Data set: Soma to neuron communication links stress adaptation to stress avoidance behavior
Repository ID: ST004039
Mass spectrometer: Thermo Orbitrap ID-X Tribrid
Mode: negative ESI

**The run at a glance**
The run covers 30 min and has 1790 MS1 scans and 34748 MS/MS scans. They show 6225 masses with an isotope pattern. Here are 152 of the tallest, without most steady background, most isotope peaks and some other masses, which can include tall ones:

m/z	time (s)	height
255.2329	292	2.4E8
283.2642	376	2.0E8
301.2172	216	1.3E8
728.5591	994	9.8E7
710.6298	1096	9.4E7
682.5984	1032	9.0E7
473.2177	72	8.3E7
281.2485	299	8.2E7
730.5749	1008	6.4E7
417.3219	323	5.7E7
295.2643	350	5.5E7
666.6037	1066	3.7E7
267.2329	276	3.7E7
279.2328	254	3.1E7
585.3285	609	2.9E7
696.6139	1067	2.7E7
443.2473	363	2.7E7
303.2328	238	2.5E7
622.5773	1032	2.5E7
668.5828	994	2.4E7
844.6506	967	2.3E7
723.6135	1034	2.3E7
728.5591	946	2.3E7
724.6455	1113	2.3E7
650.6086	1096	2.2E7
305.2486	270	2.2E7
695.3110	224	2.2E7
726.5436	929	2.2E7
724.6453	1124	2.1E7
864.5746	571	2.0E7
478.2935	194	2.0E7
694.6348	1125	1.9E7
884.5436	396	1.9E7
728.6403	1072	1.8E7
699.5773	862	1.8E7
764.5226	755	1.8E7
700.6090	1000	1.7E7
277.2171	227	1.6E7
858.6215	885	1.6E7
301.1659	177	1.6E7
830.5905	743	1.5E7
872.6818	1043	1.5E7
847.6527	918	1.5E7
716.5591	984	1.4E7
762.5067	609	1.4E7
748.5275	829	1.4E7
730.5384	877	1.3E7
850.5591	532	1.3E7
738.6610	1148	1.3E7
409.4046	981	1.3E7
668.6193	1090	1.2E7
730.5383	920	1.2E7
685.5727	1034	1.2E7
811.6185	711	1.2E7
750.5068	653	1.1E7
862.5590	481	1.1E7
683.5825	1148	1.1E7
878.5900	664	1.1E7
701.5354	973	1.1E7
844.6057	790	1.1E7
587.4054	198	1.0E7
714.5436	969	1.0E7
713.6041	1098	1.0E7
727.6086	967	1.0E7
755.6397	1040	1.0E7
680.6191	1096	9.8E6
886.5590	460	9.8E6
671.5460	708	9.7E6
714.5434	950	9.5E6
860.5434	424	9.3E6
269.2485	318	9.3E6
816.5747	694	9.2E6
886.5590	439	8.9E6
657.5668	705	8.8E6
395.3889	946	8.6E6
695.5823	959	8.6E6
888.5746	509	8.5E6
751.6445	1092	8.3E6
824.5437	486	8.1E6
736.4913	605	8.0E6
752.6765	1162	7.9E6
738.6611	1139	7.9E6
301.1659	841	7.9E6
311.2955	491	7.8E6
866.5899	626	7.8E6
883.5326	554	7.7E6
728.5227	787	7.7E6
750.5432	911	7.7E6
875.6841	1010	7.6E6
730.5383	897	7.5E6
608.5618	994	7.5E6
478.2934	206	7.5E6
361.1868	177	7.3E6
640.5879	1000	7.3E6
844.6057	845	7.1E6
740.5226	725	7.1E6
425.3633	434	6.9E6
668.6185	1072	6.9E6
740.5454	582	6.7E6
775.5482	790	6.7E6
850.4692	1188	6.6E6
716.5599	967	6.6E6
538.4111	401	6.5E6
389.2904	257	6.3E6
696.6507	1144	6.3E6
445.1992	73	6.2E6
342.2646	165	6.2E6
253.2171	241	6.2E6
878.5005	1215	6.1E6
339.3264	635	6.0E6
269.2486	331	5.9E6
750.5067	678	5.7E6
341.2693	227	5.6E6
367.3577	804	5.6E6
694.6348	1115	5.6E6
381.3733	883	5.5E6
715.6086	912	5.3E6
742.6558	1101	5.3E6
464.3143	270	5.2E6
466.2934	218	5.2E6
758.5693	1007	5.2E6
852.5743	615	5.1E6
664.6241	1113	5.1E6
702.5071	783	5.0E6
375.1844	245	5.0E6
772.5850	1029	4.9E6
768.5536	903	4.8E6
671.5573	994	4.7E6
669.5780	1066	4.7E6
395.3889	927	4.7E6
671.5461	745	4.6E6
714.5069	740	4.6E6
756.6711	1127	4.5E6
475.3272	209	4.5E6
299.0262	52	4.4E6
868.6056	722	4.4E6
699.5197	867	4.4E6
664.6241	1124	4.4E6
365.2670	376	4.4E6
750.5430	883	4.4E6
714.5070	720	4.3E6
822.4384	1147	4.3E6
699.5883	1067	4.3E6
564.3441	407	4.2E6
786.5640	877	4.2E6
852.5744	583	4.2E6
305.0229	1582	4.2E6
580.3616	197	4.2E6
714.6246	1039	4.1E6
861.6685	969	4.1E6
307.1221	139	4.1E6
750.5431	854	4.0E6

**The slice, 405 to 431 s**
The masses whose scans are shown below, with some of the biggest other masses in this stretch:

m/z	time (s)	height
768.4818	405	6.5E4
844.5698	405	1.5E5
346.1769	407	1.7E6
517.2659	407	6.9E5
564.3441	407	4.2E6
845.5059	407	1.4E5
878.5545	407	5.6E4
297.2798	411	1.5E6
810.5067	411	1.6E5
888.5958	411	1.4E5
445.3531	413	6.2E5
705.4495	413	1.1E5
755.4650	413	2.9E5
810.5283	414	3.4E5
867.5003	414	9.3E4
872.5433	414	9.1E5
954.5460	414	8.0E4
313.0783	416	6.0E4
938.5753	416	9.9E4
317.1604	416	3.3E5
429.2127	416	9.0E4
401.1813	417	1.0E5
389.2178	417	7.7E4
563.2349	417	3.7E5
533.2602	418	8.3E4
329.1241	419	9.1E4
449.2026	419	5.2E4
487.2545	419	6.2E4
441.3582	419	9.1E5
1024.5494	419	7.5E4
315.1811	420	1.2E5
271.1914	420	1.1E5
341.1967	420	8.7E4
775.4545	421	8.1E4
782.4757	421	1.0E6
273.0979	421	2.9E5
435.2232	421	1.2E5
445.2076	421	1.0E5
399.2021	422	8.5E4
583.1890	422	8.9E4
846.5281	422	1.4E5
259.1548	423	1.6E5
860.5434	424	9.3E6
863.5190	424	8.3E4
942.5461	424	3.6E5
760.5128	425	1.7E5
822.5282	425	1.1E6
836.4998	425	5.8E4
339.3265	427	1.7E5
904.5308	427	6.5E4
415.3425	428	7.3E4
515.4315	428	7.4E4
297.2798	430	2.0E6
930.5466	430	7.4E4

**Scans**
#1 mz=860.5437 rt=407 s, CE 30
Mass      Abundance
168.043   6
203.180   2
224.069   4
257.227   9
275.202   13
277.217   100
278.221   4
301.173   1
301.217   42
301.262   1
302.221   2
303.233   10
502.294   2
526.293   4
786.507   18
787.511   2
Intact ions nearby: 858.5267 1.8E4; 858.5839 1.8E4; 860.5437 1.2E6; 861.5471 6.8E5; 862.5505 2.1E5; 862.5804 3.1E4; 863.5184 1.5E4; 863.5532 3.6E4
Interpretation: Level 3: PC 18:3_20:5 | C46H76NO8P | [M+CH3COO]-.
Fragment ions:
m/z 168.043 C4H11NO4P-
m/z 257.227 C19H29-
m/z 275.202 C18H27O2-
m/z 277.217 C18H29O2-
m/z 301.217 C20H29O2-
m/z 303.233 C20H31O2-
m/z 786.507 C45H73NO8P- (loss of C3H6O2)

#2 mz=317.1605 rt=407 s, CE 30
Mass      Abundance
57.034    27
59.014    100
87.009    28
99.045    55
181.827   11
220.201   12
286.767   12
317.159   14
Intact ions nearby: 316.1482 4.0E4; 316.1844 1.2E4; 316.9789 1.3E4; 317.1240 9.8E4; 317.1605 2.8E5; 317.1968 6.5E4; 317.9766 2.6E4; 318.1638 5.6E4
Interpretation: The ion is C15H25O7-.
Fragment ions:
m/z 57.034 C3H5O-
m/z 59.014 C2H3O2-
m/z 87.009 C3H3O3-
m/z 99.045 C5H7O2-
m/z 317.159 precursor

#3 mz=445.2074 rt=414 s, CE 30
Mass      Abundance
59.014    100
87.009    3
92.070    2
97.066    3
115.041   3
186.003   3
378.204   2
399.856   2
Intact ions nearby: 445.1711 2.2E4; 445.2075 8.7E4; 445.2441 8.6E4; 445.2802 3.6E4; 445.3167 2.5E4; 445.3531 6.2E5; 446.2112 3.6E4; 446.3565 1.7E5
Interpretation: Best ion formula, uncertain: C21H33O10-. This scan alone may not settle the call. The spectrum may be mixed.
Fragment ions:
m/z 59.014 C2H3O2-

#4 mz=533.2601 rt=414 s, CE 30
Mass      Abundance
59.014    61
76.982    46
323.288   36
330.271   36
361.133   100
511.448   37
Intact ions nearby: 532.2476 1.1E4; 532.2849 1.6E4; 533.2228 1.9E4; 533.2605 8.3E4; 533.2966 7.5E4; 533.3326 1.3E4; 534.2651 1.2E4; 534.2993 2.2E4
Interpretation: Best ion formula, uncertain: C25H41O12-. This ion alone may not settle the call. The spectrum may be mixed.

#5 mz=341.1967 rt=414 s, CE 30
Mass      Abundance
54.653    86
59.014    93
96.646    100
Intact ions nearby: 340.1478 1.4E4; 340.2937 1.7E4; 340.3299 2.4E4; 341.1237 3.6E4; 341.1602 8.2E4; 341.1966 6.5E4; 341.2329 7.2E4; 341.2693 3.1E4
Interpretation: The ion is C18H29O6-. This scan alone may not settle the call. The spectrum may be mixed.

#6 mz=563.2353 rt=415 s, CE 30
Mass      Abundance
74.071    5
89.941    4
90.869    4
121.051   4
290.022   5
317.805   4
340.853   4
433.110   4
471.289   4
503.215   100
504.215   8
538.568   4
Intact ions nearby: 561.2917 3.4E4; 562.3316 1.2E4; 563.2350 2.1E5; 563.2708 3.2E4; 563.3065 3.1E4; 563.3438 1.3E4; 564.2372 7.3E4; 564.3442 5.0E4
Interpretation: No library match. Formula candidates: C25H39O14-, score 0.17. Precursor loses C2H4O2 to 503.215.

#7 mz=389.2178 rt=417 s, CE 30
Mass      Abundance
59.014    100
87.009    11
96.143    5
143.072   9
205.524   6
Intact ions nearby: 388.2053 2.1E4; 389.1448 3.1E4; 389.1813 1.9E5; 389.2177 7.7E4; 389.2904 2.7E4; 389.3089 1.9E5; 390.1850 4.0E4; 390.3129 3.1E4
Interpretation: The ion is C19H33O8-. The spectrum may be mixed.
Fragment ions:
m/z 59.014 C2H3O2-
m/z 87.009 C3H3O3-
m/z 143.072 C7H11O3-

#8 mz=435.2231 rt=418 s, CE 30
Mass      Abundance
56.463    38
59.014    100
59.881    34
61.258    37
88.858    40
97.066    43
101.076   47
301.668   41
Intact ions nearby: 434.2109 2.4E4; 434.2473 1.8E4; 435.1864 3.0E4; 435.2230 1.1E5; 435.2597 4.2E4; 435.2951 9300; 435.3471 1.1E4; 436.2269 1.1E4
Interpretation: Best ion formula, uncertain: C20H35O10-. This scan alone may not settle the call. Some main peaks are unassigned, so the spectrum may be mixed.

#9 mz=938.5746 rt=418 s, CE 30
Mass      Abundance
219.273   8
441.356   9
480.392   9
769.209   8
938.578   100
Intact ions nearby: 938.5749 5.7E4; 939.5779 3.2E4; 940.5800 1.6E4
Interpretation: Best ion formula, uncertain: C50H85NO13P-. This scan alone may not settle the call.

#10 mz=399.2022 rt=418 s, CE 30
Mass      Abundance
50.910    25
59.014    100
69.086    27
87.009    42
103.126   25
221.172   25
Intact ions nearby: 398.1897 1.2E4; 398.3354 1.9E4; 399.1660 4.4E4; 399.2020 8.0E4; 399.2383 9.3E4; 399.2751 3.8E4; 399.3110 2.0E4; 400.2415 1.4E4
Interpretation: Best ion formula, uncertain: C20H31O8-. This scan alone may not settle the call. The spectrum may be mixed.
Fragment ions:
m/z 59.014 C2H3O2-
m/z 87.009 C3H3O3-

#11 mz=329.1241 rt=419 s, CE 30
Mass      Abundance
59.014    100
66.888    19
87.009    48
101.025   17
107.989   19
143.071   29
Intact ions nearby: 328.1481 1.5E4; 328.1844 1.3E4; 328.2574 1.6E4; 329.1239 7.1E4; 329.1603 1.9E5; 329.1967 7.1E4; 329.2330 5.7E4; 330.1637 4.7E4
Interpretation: The ion is C15H21O8-. This scan alone may not settle the call. The spectrum may be mixed.
Fragment ions:
m/z 59.014 C2H3O2-
m/z 87.009 C3H3O3-
m/z 101.025 C4H5O3-
m/z 143.071 C7H11O3-

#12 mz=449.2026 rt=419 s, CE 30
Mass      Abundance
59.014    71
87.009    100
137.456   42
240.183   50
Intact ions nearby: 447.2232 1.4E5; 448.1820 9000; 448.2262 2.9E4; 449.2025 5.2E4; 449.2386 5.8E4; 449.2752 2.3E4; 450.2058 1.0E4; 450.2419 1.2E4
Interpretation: Best ion formula, uncertain: C20H33O11-. This ion alone may not settle the call. The spectrum may be mixed.
Fragment ions:
m/z 59.014 C2H3O2-
m/z 87.009 C3H3O3-

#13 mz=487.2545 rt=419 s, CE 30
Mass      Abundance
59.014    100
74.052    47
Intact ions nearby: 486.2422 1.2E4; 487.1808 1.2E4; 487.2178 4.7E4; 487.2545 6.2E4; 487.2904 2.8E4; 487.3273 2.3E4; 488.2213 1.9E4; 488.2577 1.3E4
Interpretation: The ion is C24H39O10-. This scan alone may not settle the call. The spectrum may be mixed.
Fragment ions:
m/z 59.014 C2H3O2-

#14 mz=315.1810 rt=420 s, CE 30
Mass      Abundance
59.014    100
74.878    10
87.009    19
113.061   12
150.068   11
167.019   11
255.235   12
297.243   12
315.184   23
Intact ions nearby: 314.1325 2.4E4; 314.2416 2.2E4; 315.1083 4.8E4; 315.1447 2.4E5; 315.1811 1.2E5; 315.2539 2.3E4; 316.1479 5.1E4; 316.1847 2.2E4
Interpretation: Best ion formula, uncertain: C16H27O6-. The spectrum may be mixed.
Fragment ions:
m/z 59.014 C2H3O2-
m/z 87.009 C3H3O3-
m/z 113.061 C6H9O2-
m/z 150.068 C9H10O2-•
m/z 315.184 precursor

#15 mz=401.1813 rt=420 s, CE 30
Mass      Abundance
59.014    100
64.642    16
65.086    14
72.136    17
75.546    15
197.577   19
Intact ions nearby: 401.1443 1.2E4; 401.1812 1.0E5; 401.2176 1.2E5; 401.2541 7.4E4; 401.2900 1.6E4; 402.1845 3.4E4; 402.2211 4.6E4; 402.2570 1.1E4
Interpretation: The ion is C19H29O9-. This scan alone may not settle the call. The spectrum may be mixed.
Fragment ions:
m/z 59.014 C2H3O2-

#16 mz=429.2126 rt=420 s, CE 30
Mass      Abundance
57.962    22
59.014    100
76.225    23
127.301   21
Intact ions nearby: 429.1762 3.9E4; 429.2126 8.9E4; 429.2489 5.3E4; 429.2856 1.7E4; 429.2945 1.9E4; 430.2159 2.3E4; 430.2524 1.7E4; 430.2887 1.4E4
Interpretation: Best ion formula, uncertain: C21H33O9-. This scan alone may not settle the call. The spectrum may be mixed.
Fragment ions:
m/z 59.014 C2H3O2-

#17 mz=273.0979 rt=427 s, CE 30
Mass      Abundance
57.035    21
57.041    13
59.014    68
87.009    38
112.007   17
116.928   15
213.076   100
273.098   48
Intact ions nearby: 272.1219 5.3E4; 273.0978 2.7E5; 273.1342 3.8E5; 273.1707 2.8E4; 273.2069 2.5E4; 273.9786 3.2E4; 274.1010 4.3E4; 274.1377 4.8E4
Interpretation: The ion is C12H17O7-.
Fragment ions:
m/z 57.035 C3H5O-
m/z 59.014 C2H3O2-
m/z 87.009 C3H3O3-
m/z 213.076 C10H13O5- (loss of C2H4O2)
m/z 273.098 precursor

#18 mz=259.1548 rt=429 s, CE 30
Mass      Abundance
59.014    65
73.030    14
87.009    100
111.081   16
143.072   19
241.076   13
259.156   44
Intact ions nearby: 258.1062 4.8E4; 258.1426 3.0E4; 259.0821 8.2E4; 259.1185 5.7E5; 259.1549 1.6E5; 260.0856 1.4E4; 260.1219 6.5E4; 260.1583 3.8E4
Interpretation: The ion is C13H23O5-.
Fragment ions:
m/z 59.014 C2H3O2-
m/z 73.030 C3H5O2-
m/z 87.009 C3H3O3-
m/z 111.081 C7H11O-
m/z 143.072 C7H11O3-
m/z 259.156 precursor

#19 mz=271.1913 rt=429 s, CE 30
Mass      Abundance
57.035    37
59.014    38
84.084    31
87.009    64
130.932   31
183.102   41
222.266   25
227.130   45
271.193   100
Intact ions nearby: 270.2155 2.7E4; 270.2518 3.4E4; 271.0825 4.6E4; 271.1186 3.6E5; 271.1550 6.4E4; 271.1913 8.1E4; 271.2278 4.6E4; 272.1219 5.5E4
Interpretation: The ion is C15H27O4-.
Fragment ions:
m/z 57.035 C3H5O-
m/z 59.014 C2H3O2-
m/z 87.009 C3H3O3-
m/z 183.102 C10H15O3- (loss of C5H12O)
m/z 271.193 precursor

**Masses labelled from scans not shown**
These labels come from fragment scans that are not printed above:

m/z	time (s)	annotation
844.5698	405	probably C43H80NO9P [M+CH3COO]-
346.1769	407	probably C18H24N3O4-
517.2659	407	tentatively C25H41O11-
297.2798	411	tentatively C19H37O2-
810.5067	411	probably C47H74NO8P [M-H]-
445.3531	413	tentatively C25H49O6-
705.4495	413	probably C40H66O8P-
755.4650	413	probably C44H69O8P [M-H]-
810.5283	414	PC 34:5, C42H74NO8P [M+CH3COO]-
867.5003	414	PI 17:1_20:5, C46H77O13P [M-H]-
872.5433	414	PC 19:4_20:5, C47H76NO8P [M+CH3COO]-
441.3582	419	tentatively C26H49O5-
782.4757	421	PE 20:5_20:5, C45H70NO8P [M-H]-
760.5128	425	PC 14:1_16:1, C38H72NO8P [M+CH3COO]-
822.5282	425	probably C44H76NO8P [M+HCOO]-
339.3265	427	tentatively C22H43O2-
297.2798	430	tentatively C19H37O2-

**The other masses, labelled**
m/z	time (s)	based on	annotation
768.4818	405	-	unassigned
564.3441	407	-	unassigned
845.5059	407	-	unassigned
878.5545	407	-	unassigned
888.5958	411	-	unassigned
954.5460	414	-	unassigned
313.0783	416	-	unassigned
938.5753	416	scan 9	tentatively C50H85NO13P-
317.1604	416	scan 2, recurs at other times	C15H25O7- (perhaps background, or a peak's tail)
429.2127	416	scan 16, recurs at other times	tentatively C21H33O9- (the spectrum may be mixed) (perhaps background, or a peak's tail)
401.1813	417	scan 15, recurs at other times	probably C19H29O9- (the spectrum may be mixed) (perhaps background, or a peak's tail)
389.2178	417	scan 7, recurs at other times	C19H33O8- (the spectrum may be mixed) (perhaps background, or a peak's tail)
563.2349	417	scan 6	unassigned
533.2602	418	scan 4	tentatively C25H41O12- (the spectrum may be mixed)
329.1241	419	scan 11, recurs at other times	probably C15H21O8- (the spectrum may be mixed) (perhaps background, or a peak's tail)
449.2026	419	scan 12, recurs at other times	tentatively C20H33O11- (the spectrum may be mixed) (perhaps background, or a peak's tail)
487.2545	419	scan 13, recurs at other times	probably C24H39O10- (the spectrum may be mixed) (perhaps background, or a peak's tail)
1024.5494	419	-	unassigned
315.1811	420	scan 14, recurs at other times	tentatively C16H27O6- (the spectrum may be mixed) (perhaps background, or a peak's tail)
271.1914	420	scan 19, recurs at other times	C15H27O4- (perhaps background, or a peak's tail)
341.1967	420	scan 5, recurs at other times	probably C18H29O6- (the spectrum may be mixed) (perhaps background, or a peak's tail)
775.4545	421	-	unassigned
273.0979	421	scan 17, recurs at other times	C12H17O7- (perhaps background, or a peak's tail)
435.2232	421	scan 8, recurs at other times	tentatively C20H35O10- (the spectrum may be mixed) (perhaps background, or a peak's tail)
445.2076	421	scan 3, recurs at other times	tentatively C21H33O10- (the spectrum may be mixed) (perhaps background, or a peak's tail)
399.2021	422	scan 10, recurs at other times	tentatively C20H31O8- (the spectrum may be mixed) (perhaps background, or a peak's tail)
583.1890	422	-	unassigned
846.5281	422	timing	probably [M+HCOO]- of the molecule that gives 860.5434 (PC 18:3_20:5)
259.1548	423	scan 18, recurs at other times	C13H23O5- (perhaps background, or a peak's tail)
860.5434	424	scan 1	PC 18:3_20:5, C46H76NO8P [M+CH3COO]-
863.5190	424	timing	probably [M+NO3]- of the molecule that gives 860.5434 (PC 18:3_20:5)
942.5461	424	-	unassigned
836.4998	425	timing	probably [M+Cl]- of the molecule that gives 860.5434 (PC 18:3_20:5)
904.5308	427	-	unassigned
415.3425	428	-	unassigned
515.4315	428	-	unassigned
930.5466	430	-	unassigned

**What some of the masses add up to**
- At 424 s, 4 masses probably come from one molecule, PC 18:3_20:5 (C46H76NO8P): 860.5434 [M+CH3COO]-, 846.5281 [M+HCOO]-, 836.4998 [M+Cl]- and 863.5190 [M+NO3]-.